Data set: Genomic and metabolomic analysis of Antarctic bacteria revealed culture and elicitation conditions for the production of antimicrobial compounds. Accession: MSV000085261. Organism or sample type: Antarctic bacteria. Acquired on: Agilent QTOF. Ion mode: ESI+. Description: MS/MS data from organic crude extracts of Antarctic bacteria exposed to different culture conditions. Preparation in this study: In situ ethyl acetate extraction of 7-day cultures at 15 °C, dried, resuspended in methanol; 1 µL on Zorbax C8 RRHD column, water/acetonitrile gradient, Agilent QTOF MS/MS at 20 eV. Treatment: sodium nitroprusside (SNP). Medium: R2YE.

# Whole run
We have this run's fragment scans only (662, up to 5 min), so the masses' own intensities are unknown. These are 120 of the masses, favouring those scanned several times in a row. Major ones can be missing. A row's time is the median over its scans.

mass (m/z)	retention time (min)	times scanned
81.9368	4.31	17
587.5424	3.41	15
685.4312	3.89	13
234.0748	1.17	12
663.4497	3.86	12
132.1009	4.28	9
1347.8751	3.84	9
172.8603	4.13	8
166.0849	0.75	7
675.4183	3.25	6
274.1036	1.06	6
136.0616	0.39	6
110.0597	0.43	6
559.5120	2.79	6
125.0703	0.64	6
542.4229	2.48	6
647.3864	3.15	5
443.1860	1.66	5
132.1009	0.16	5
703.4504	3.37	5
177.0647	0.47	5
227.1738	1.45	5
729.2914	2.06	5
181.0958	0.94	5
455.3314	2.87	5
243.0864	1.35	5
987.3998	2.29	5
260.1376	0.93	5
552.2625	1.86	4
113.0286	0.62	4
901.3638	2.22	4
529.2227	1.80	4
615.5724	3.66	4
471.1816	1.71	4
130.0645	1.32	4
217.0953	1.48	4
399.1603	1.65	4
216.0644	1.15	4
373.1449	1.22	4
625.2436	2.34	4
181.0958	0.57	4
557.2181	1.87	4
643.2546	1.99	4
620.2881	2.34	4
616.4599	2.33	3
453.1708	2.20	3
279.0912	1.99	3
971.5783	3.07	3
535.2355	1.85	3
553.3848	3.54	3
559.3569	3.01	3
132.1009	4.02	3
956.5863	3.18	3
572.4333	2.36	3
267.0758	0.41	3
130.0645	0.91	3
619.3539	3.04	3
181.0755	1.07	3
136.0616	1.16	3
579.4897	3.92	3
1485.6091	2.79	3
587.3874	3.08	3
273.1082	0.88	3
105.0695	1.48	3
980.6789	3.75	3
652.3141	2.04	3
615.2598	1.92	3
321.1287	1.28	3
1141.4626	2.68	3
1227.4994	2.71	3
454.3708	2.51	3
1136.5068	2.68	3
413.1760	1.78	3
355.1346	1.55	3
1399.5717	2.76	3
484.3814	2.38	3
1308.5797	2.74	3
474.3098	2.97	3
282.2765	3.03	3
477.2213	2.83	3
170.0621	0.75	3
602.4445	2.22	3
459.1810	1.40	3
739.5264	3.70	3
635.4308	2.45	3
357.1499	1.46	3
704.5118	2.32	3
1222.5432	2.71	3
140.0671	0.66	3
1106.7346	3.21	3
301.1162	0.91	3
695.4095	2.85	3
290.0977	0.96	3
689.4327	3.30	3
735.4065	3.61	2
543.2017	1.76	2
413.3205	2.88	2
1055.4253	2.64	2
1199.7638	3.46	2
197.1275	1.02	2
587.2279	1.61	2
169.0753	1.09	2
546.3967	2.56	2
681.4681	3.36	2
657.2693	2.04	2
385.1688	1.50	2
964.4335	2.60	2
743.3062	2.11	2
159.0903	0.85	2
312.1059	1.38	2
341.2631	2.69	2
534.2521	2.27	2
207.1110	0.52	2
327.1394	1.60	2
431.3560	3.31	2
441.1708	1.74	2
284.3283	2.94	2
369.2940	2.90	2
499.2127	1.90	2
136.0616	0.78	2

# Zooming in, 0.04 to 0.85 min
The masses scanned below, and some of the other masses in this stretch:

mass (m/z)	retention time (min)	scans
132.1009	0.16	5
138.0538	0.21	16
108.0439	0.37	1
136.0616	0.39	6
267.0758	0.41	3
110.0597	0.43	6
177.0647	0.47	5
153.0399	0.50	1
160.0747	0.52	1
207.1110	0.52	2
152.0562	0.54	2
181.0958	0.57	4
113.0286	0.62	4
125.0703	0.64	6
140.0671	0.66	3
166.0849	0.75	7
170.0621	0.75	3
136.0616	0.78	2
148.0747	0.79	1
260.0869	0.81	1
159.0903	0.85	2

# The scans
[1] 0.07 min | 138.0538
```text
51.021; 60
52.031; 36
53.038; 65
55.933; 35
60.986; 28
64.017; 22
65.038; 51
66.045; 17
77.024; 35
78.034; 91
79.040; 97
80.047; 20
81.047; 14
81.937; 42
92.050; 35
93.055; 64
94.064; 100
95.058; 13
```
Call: Ion formula C7H8NO2+; adduct and structure open. Class: Pyridines and derivatives.
Peaks:
  94.064 = C6H8N+ (loss of CO2)
  92.050 = C6H6N+ (loss of CH2O2)
  78.034 = C5H4N+ (loss of C2H4O2)
  65.038 = C5H5+ (loss of C2H3NO2)
  64.017 = C4H2N+ (loss of C3H6O2)
  53.038 = C4H5+ (loss of C3H3NO2)

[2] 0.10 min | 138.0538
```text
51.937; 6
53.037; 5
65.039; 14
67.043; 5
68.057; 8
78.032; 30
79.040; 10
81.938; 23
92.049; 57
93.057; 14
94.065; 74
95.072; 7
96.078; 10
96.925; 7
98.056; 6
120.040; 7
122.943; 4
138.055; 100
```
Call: Ion formula C7H8NO2+; adduct and structure open. Class: Pyridines and derivatives.
Peaks:
  138.055 = C7H8NO2+ precursor
  94.065 = C6H8N+ (loss of CO2)
  92.049 = C6H6N+ (loss of CH2O2)
  65.039 = C5H5+ (loss of C2H3NO2)
  53.037 = C4H5+ (loss of C3H3NO2)

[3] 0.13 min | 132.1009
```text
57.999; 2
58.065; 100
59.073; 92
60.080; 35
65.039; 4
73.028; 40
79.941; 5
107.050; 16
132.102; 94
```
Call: Likely formula C6H13NO2 ([M+H]+, ion C6H14NO2+).
Candidates for C6H13NO2 [M+H]+, with the chance of each:
  Beta-alanine betaine, C[N+](C)(C)CCC(=O)[O-]: 56%
  none of these: 44%
Peaks:
  132.102 = C6H14NO2+ precursor
  73.028 = C3H5O2+ (loss of C3H9N)
  60.080 = C3H10N+ (loss of C3H4O2)
  58.065 = C3H8N+ (loss of C3H6O2)

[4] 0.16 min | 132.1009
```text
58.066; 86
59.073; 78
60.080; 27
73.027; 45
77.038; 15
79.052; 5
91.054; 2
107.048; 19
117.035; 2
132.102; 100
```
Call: Likely formula C6H13NO2 ([M+H]+, ion C6H14NO2+).
Candidates for C6H13NO2 [M+H]+, with the chance of each:
  Beta-alanine betaine, C[N+](C)(C)CCC(=O)[O-]: 56%
  none of these: 44%
Peaks:
  132.102 = C6H14NO2+ precursor
  73.027 = C3H5O2+ (loss of C3H9N)
  60.080 = C3H10N+ (loss of C3H4O2)
  58.066 = C3H8N+ (loss of C3H6O2)

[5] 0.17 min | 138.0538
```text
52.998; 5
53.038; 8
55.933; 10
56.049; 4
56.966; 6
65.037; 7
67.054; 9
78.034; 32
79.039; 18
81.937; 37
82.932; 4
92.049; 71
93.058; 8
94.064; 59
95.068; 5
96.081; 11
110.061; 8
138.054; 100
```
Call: Ion formula C7H8NO2+; adduct and structure open. Class: Pyridines and derivatives.
Peaks:
  138.054 = C7H8NO2+ precursor
  110.061 = C6H8NO+ (loss of CO)
  94.064 = C6H8N+ (loss of CO2)
  92.049 = C6H6N+ (loss of CH2O2)
  78.034 = C5H4N+ (loss of C2H4O2)
  67.054 = C5H7+ (loss of C2HNO2)
  56.049 = C3H6N+ (loss of C4H2O2)
  53.038 = C4H5+ (loss of C3H3NO2)

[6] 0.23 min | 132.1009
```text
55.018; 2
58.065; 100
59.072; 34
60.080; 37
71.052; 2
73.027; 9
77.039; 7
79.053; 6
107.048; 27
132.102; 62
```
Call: Likely formula C6H13NO2 ([M+H]+, ion C6H14NO2+).
Candidates for C6H13NO2 [M+H]+, with the chance of each:
  Beta-alanine betaine, C[N+](C)(C)CCC(=O)[O-]: 56%
  none of these: 44%
Peaks:
  132.102 = C6H14NO2+ precursor
  79.053 = C6H7+ (loss of 2 H2O + NH3)
  73.027 = C3H5O2+ (loss of C3H9N)
  60.080 = C3H10N+ (loss of C3H4O2)
  58.065 = C3H8N+ (loss of C3H6O2)

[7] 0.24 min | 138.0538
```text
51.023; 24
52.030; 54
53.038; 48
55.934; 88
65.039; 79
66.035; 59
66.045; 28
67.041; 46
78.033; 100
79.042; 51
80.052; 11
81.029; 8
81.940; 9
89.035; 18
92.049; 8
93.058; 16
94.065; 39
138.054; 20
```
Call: Ion formula C7H8NO2+; adduct and structure open. Class: Pyridines and derivatives.
Peaks:
  138.054 = C7H8NO2+ precursor
  94.065 = C6H8N+ (loss of CO2)
  92.049 = C6H6N+ (loss of CH2O2)
  78.033 = C5H4N+ (loss of C2H4O2)
  66.035 = C4H4N+ (loss of C3H4O2)
  65.039 = C5H5+ (loss of C2H3NO2)
  53.038 = C4H5+ (loss of C3H3NO2)
  51.023 = C4H3+ (loss of C3H5NO2)

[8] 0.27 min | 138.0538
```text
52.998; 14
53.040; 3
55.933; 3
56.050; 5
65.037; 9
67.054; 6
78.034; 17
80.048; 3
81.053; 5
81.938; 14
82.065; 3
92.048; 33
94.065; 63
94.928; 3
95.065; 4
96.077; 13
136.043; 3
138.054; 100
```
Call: Ion formula C7H8NO2+; adduct and structure open. Class: Pyridines and derivatives.
Peaks:
  138.054 = C7H8NO2+ precursor
  94.065 = C6H8N+ (loss of CO2)
  92.048 = C6H6N+ (loss of CH2O2)
  82.065 = C5H8N+ (loss of C2O2)
  78.034 = C5H4N+ (loss of C2H4O2)
  67.054 = C5H7+ (loss of C2HNO2)
  56.050 = C3H6N+ (loss of C4H2O2)
  53.040 = C4H5+ (loss of C3H3NO2)

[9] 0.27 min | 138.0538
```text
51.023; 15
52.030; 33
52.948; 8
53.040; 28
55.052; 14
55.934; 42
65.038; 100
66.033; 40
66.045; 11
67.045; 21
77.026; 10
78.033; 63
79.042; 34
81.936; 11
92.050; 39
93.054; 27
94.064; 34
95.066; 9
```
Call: Ion formula C7H8NO2+; adduct and structure open. Class: Pyridines and derivatives.
Peaks:
  94.064 = C6H8N+ (loss of CO2)
  92.050 = C6H6N+ (loss of CH2O2)
  78.033 = C5H4N+ (loss of C2H4O2)
  66.033 = C4H4N+ (loss of C3H4O2)
  65.038 = C5H5+ (loss of C2H3NO2)
  53.040 = C4H5+ (loss of C3H3NO2)
  51.023 = C4H3+ (loss of C3H5NO2)

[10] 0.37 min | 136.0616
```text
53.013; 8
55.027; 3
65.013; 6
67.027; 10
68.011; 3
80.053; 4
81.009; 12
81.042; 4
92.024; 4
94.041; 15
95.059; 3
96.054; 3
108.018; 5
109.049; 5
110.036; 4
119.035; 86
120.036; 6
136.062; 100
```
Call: C5H5N5, [M+H]+: Adenine or an isomer (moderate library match). Nc1ncnc2[nH]cnc12. (Organoheterocyclic compounds / Imidazopyrimidines).
Peaks:
  136.062 = C5H6N5+ precursor
  119.035 = C5H3N4+ (loss of NH3)
  109.049 = C4H5N4+ (loss of HCN)
  94.041 = C4H4N3+ (loss of CH2N2)
  92.024 = C4H2N3+ (loss of CH4N2)
  67.027 = C3H3N2+ (loss of C2H3N3)
  65.013 = C3HN2+ (loss of C2H5N3)

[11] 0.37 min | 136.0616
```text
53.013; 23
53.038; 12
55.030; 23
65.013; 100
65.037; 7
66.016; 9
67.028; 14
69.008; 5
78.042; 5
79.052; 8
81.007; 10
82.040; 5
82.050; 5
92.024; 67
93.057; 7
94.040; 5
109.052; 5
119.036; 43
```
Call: Level 3: C5H5N5 | [M+H]+ | Adenine or isomer | c1(N)ncnc2[nH]cnc12. Compound class: Organoheterocyclic compounds / Imidazopyrimidines.
Peaks:
  119.036 = C5H3N4+ (loss of NH3)
  109.052 = C4H5N4+ (loss of HCN)
  94.040 = C4H4N3+ (loss of CH2N2)
  92.024 = C4H2N3+ (loss of CH4N2)
  82.040 = C3H4N3+ (loss of C2H2N2)
  67.028 = C3H3N2+ (loss of C2H3N3)
  65.013 = C3HN2+ (loss of C2H5N3)
  55.030 = C2H3N2+ (loss of C3H3N3)
  53.013 = C2HN2+ (loss of C3H5N3)

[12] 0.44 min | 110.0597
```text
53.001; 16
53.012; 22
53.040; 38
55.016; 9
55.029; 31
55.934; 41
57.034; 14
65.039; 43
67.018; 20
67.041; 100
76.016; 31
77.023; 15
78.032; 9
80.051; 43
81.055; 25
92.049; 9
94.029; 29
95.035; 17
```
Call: Likely formula C6H7NO ([M+H]+, ion C6H8NO+). Class: Pyridines and derivatives.
Candidates for C6H7NO [M+H]+, with the chance of each:
  6-Methyl-3-hydroxypyridine, Cc1ccc(O)cn1: 17%
  3-Hydroxy-2-methylpyridine, Cc1ncccc1O: 3%
  none of these: 80%
Peaks:
  94.029 = C5H4NO+ (loss of CH4)
  92.049 = C6H6N+ (loss of H2O)
  80.051 = C5H6N+ (loss of CH2O)
  67.018 = C4H3O+ (loss of C2H5N)
  65.039 = C5H5+ (loss of CH3NO)
  57.034 = C3H5O+ (loss of C3H3N)
  55.016 = C3H3O+ (loss of C3H5N)
  53.040 = C4H5+ (loss of C2H3NO)
  53.001 = C3HO+ (loss of C3H7N)

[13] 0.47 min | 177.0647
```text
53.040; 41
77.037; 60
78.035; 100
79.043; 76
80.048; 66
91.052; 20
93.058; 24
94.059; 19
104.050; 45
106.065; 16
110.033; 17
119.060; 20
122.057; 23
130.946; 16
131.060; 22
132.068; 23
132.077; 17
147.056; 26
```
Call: Likely formula C9H8N2O2 ([M+H]+, ion C9H9N2O2+).
Peaks:
  147.056 = C8H7N2O+ (loss of CH2O)
  131.060 = C8H7N2+ (loss of CH2O2)
  119.060 = C7H7N2+ (loss of C2H2O2)
  106.065 = C7H8N+ (loss of C2HNO2)
  104.050 = C7H6N+ (loss of C2H3NO2)
  80.048 = C5H6N+ (loss of C4H3NO2)
  78.035 = C5H4N+ (loss of C4H5NO2)
  77.037 = C6H5+ (loss of C3H4N2O2)
  53.040 = C4H5+ (loss of C5H4N2O2)

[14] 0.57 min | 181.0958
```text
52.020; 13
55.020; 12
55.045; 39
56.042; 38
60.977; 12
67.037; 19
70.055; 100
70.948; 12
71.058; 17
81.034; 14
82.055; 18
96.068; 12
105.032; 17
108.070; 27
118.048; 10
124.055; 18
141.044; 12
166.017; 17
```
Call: Tentative composition C9H13N2O2+. This scan alone may not settle the call. Some main peaks are unassigned, so the spectrum may be mixed.

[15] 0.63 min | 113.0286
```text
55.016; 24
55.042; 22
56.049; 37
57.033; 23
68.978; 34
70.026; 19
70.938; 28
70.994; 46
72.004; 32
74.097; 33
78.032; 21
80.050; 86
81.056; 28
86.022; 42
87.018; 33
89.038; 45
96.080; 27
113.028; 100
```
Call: Small ions: 80.050 C5H6N+.

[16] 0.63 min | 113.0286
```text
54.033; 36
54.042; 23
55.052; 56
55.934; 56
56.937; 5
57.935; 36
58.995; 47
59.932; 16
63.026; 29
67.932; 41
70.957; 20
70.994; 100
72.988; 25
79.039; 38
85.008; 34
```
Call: Small ions: 54.033 C3H4N+.

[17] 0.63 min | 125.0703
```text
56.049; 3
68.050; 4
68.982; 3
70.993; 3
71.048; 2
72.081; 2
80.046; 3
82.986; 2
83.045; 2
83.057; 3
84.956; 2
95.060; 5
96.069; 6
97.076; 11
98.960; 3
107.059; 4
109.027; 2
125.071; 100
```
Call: Likely formula C6H8N2O ([M+H]+, ion C6H9N2O+).
Candidates for C6H8N2O [M+H]+, with the chance of each:
  Cn1cnc(CC=O)c1: 17%
  none of these: 83%
Peaks:
  125.071 = C6H9N2O+ precursor
  107.059 = C6H7N2+ (loss of H2O)
  97.076 = C5H9N2+ (loss of CO)
  95.060 = C5H7N2+ (loss of CH2O)
  71.048 = C4H7O+ (loss of C2H2N2)
  68.050 = C4H6N+ (loss of C2H3NO)
  56.049 = C3H6N+ (loss of C3H3NO)

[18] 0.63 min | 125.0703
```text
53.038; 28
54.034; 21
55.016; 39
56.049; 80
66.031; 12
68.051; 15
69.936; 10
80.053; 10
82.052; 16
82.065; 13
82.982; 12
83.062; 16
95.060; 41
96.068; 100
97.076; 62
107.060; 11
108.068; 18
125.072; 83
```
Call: Losses from the precursor: H2O to 107.060, CO to 97.076, CH2O to 95.060, HNCO to 82.065. Formula candidates: C6H9N2O+, score 0.90. If right, neutral C6H8N2O, [M+H]+. Under C6H9N2O+: assigned ions: 107.060 C6H7N2+, 97.076 C5H9N2+, 95.060 C5H7N2+, 83.062 C4H7N2+, 82.065 C5H8N+, 56.049 C3H6N+, 55.016 C3H3O+, 54.034 C3H4N+, 53.038 C4H5+.

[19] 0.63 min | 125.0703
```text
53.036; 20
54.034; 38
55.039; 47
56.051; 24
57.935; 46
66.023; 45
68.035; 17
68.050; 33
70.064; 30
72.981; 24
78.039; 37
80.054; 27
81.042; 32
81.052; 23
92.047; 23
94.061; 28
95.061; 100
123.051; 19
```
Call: Likely formula C6H8N2O ([M+H]+, ion C6H9N2O+). Some main peaks are unassigned, so the spectrum may be mixed.

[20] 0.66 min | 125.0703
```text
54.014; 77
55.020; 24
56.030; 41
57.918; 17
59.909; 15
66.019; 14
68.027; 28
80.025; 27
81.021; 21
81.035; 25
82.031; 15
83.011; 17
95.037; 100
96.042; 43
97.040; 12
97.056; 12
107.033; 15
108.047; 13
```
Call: Tentative composition C6H9N2O+. Some main peaks are unassigned, so the spectrum may be mixed.

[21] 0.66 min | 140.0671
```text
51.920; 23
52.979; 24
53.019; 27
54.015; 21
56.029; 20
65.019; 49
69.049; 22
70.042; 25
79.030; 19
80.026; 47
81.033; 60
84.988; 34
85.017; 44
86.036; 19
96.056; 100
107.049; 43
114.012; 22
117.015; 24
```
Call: Tentative composition C5H11NNaO2+. This ion alone may not settle the call. Some main peaks are unassigned, so the spectrum may be mixed.

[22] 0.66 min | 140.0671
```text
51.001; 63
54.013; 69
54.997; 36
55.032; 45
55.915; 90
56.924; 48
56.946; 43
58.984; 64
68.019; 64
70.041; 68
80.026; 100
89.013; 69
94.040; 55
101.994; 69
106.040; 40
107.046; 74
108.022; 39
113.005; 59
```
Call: Tentative composition C5H11NNaO2+. This scan alone may not settle the call. Some main peaks are unassigned, so the spectrum may be mixed.

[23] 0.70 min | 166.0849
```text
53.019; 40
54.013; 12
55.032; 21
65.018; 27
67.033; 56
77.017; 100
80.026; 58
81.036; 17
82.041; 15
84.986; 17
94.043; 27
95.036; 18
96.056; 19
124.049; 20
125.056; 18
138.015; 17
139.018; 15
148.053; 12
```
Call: Tentative composition C9H12NO2+. Some main peaks are unassigned, so the spectrum may be mixed.

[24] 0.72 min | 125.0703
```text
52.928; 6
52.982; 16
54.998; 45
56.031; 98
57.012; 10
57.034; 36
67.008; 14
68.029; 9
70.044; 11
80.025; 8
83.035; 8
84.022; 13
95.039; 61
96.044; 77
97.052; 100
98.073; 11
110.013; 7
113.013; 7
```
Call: Ion formula C6H9N2O+; adduct and structure open. This scan alone may not settle the call.

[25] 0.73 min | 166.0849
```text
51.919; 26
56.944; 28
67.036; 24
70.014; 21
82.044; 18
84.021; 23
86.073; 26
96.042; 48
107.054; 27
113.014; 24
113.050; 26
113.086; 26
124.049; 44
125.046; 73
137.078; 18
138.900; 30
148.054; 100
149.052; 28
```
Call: Tentative composition C9H12NO2+.

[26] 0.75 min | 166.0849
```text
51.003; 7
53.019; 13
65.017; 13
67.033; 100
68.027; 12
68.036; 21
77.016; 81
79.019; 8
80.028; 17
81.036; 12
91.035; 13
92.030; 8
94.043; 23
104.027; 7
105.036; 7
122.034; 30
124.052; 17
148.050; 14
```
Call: Tentative composition C9H12NO2+. This scan alone may not settle the call. Some main peaks are unassigned, so the spectrum may be mixed.

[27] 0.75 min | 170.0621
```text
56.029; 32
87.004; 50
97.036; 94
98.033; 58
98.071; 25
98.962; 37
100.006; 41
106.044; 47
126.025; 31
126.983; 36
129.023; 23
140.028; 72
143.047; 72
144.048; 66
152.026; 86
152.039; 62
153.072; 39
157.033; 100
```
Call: Tentative composition C8H12NOS+. This scan alone may not settle the call.

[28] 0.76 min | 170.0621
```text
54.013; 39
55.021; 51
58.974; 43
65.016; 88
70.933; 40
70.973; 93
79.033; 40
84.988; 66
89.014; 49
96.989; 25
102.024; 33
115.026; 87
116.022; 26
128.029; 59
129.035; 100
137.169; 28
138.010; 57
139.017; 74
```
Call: Tentative composition C8H12NOS+. This scan alone may not settle the call. Some main peaks are unassigned, so the spectrum may be mixed.

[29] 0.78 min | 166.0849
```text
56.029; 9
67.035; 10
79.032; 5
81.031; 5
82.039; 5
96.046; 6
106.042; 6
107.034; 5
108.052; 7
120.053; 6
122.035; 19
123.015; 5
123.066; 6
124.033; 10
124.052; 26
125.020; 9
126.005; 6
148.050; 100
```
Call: Tentative composition C9H12NO2+.

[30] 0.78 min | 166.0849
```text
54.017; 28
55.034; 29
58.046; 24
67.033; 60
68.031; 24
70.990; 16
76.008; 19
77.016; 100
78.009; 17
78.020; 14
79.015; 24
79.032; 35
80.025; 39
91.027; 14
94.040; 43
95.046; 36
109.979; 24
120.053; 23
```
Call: Tentative composition C9H12NO2+. Some main peaks are unassigned, so the spectrum may be mixed.

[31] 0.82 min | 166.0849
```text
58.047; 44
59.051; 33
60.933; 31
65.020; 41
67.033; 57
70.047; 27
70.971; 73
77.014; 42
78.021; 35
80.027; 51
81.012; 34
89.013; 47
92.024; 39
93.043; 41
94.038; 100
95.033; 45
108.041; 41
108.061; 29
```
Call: Tentative composition C9H12NO2+. Some main peaks are unassigned, so the spectrum may be mixed.

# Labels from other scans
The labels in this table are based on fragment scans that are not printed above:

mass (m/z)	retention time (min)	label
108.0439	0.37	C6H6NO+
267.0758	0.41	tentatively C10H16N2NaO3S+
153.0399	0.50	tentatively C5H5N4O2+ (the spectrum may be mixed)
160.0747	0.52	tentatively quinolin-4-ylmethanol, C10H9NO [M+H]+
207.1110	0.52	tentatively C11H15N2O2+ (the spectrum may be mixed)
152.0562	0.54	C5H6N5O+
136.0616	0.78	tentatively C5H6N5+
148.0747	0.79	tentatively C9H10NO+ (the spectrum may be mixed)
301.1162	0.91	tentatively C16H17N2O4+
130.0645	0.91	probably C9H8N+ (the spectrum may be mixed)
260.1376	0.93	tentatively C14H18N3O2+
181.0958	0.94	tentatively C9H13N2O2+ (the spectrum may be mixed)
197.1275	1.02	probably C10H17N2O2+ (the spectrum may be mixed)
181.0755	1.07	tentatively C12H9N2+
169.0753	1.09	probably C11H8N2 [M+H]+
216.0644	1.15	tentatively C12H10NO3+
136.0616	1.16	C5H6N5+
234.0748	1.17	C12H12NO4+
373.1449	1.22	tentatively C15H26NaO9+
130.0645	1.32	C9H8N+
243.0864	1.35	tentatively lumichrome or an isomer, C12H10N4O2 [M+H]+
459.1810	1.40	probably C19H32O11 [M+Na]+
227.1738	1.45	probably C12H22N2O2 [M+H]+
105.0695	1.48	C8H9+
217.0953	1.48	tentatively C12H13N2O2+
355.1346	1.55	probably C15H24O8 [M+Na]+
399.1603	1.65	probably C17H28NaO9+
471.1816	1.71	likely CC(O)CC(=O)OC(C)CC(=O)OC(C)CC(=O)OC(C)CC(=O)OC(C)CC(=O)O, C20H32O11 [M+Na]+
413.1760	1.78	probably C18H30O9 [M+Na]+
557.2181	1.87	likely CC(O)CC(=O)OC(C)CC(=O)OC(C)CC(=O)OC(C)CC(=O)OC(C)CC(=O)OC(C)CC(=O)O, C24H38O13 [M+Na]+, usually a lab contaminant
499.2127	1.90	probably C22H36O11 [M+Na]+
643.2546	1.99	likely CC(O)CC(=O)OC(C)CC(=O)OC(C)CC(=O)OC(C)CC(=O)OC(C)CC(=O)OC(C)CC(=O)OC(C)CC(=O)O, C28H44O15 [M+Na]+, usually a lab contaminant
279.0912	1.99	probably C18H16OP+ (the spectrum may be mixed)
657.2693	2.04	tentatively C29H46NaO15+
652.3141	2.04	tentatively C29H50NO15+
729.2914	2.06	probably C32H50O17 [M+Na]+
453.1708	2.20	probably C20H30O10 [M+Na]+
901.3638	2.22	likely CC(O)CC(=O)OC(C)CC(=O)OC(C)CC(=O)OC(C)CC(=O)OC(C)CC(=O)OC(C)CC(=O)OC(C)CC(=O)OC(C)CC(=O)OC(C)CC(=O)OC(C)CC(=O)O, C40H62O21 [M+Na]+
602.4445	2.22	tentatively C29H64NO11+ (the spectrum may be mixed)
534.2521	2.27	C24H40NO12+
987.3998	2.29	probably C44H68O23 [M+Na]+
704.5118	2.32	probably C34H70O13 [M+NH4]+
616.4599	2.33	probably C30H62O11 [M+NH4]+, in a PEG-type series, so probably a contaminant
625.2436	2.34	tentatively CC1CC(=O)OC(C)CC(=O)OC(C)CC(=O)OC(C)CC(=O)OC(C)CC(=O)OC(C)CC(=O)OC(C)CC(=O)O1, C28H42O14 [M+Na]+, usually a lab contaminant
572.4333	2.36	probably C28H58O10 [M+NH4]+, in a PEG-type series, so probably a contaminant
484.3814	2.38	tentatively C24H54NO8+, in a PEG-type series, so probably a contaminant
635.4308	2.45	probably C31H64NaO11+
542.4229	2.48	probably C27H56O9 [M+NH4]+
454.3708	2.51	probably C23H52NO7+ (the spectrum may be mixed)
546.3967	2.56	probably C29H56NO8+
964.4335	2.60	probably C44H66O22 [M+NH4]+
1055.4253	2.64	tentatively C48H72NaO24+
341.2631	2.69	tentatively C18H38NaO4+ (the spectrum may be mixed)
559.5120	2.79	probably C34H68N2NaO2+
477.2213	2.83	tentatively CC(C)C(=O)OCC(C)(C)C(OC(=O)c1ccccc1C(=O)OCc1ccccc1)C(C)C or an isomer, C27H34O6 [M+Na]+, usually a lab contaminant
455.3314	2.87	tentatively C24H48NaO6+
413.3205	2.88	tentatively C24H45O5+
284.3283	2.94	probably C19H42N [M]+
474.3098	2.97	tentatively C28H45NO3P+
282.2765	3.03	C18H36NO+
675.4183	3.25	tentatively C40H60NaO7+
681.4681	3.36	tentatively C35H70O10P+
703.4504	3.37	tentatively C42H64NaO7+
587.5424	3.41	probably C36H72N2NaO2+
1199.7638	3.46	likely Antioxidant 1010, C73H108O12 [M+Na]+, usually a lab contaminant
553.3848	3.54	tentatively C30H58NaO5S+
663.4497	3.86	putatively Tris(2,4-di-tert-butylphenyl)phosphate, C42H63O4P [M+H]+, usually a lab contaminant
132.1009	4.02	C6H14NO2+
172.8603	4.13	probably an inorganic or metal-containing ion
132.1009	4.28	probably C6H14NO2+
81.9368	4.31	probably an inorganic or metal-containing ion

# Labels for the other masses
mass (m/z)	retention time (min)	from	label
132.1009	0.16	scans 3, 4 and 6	probably C6H13NO2 [M+H]+
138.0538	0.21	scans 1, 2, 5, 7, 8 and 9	C7H8NO2+
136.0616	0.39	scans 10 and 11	tentatively Adenine or an isomer, C5H5N5 [M+H]+
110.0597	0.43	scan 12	probably C6H7NO [M+H]+
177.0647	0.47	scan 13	probably C9H8N2O2 [M+H]+
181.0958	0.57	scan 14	tentatively C9H13N2O2+ (the spectrum may be mixed)
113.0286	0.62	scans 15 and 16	no label
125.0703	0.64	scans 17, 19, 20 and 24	probably C6H8N2O [M+H]+
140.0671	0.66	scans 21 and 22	tentatively C5H11NNaO2+ (the spectrum may be mixed)
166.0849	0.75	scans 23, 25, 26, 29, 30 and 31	tentatively C9H12NO2+ (the spectrum may be mixed)
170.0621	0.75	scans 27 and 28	tentatively C8H12NOS+
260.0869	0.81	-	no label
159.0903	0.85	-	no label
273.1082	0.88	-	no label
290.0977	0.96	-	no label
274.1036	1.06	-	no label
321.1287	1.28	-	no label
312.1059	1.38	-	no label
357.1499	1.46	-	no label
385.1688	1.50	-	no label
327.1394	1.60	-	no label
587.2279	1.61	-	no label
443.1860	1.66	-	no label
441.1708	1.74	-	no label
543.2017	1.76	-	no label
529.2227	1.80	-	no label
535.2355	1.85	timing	probably [M+H]+ of the molecule that gives 557.2181 (C24H38O13), usually a lab contaminant
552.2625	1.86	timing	probably [M+NH4]+ of the molecule that gives 557.2181 (C24H38O13), usually a lab contaminant
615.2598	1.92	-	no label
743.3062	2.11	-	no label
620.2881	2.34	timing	probably [M+NH4]+ of the molecule that gives 625.2436 (C28H42O14), usually a lab contaminant
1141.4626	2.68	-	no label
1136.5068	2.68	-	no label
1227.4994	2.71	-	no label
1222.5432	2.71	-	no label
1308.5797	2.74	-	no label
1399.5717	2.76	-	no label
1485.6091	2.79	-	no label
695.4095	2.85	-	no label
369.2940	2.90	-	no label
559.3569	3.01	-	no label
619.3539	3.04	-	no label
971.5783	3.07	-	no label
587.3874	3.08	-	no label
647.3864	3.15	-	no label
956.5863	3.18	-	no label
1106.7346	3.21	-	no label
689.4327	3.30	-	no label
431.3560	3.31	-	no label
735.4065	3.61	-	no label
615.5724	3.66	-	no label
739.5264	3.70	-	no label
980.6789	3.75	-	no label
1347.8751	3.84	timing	probably [2M+Na]+ of the molecule that gives 663.4497 (putatively Tris(2,4-di-tert-butylphenyl)phosphate), usually a lab contaminant
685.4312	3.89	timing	probably [M+Na]+ of the molecule that gives 663.4497 (putatively Tris(2,4-di-tert-butylphenyl)phosphate), usually a lab contaminant
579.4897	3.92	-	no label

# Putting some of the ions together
- At 1.87 min, 3 masses probably come from one molecule, likely CC(O)CC(=O)OC(C)CC(=O)OC(C)CC(=O)OC(C)CC(=O)OC(C)CC(=O)OC(C)CC(=O)O (C24H38O13), usually a lab contaminant: 557.2181 [M+Na]+, 535.2355 [M+H]+ and 552.2625 [M+NH4]+.
- At 2.34 min, 2 masses probably come from one molecule, tentatively CC1CC(=O)OC(C)CC(=O)OC(C)CC(=O)OC(C)CC(=O)OC(C)CC(=O)OC(C)CC(=O)OC(C)CC(=O)O1 (C28H42O14), usually a lab contaminant: 625.2436 [M+Na]+ and 620.2881 [M+NH4]+.
- At 3.86 min, 3 masses probably come from one molecule, putatively Tris(2,4-di-tert-butylphenyl)phosphate (C42H63O4P), usually a lab contaminant: 663.4497 [M+H]+, 685.4312 [M+Na]+ and 1347.8751 [2M+Na]+.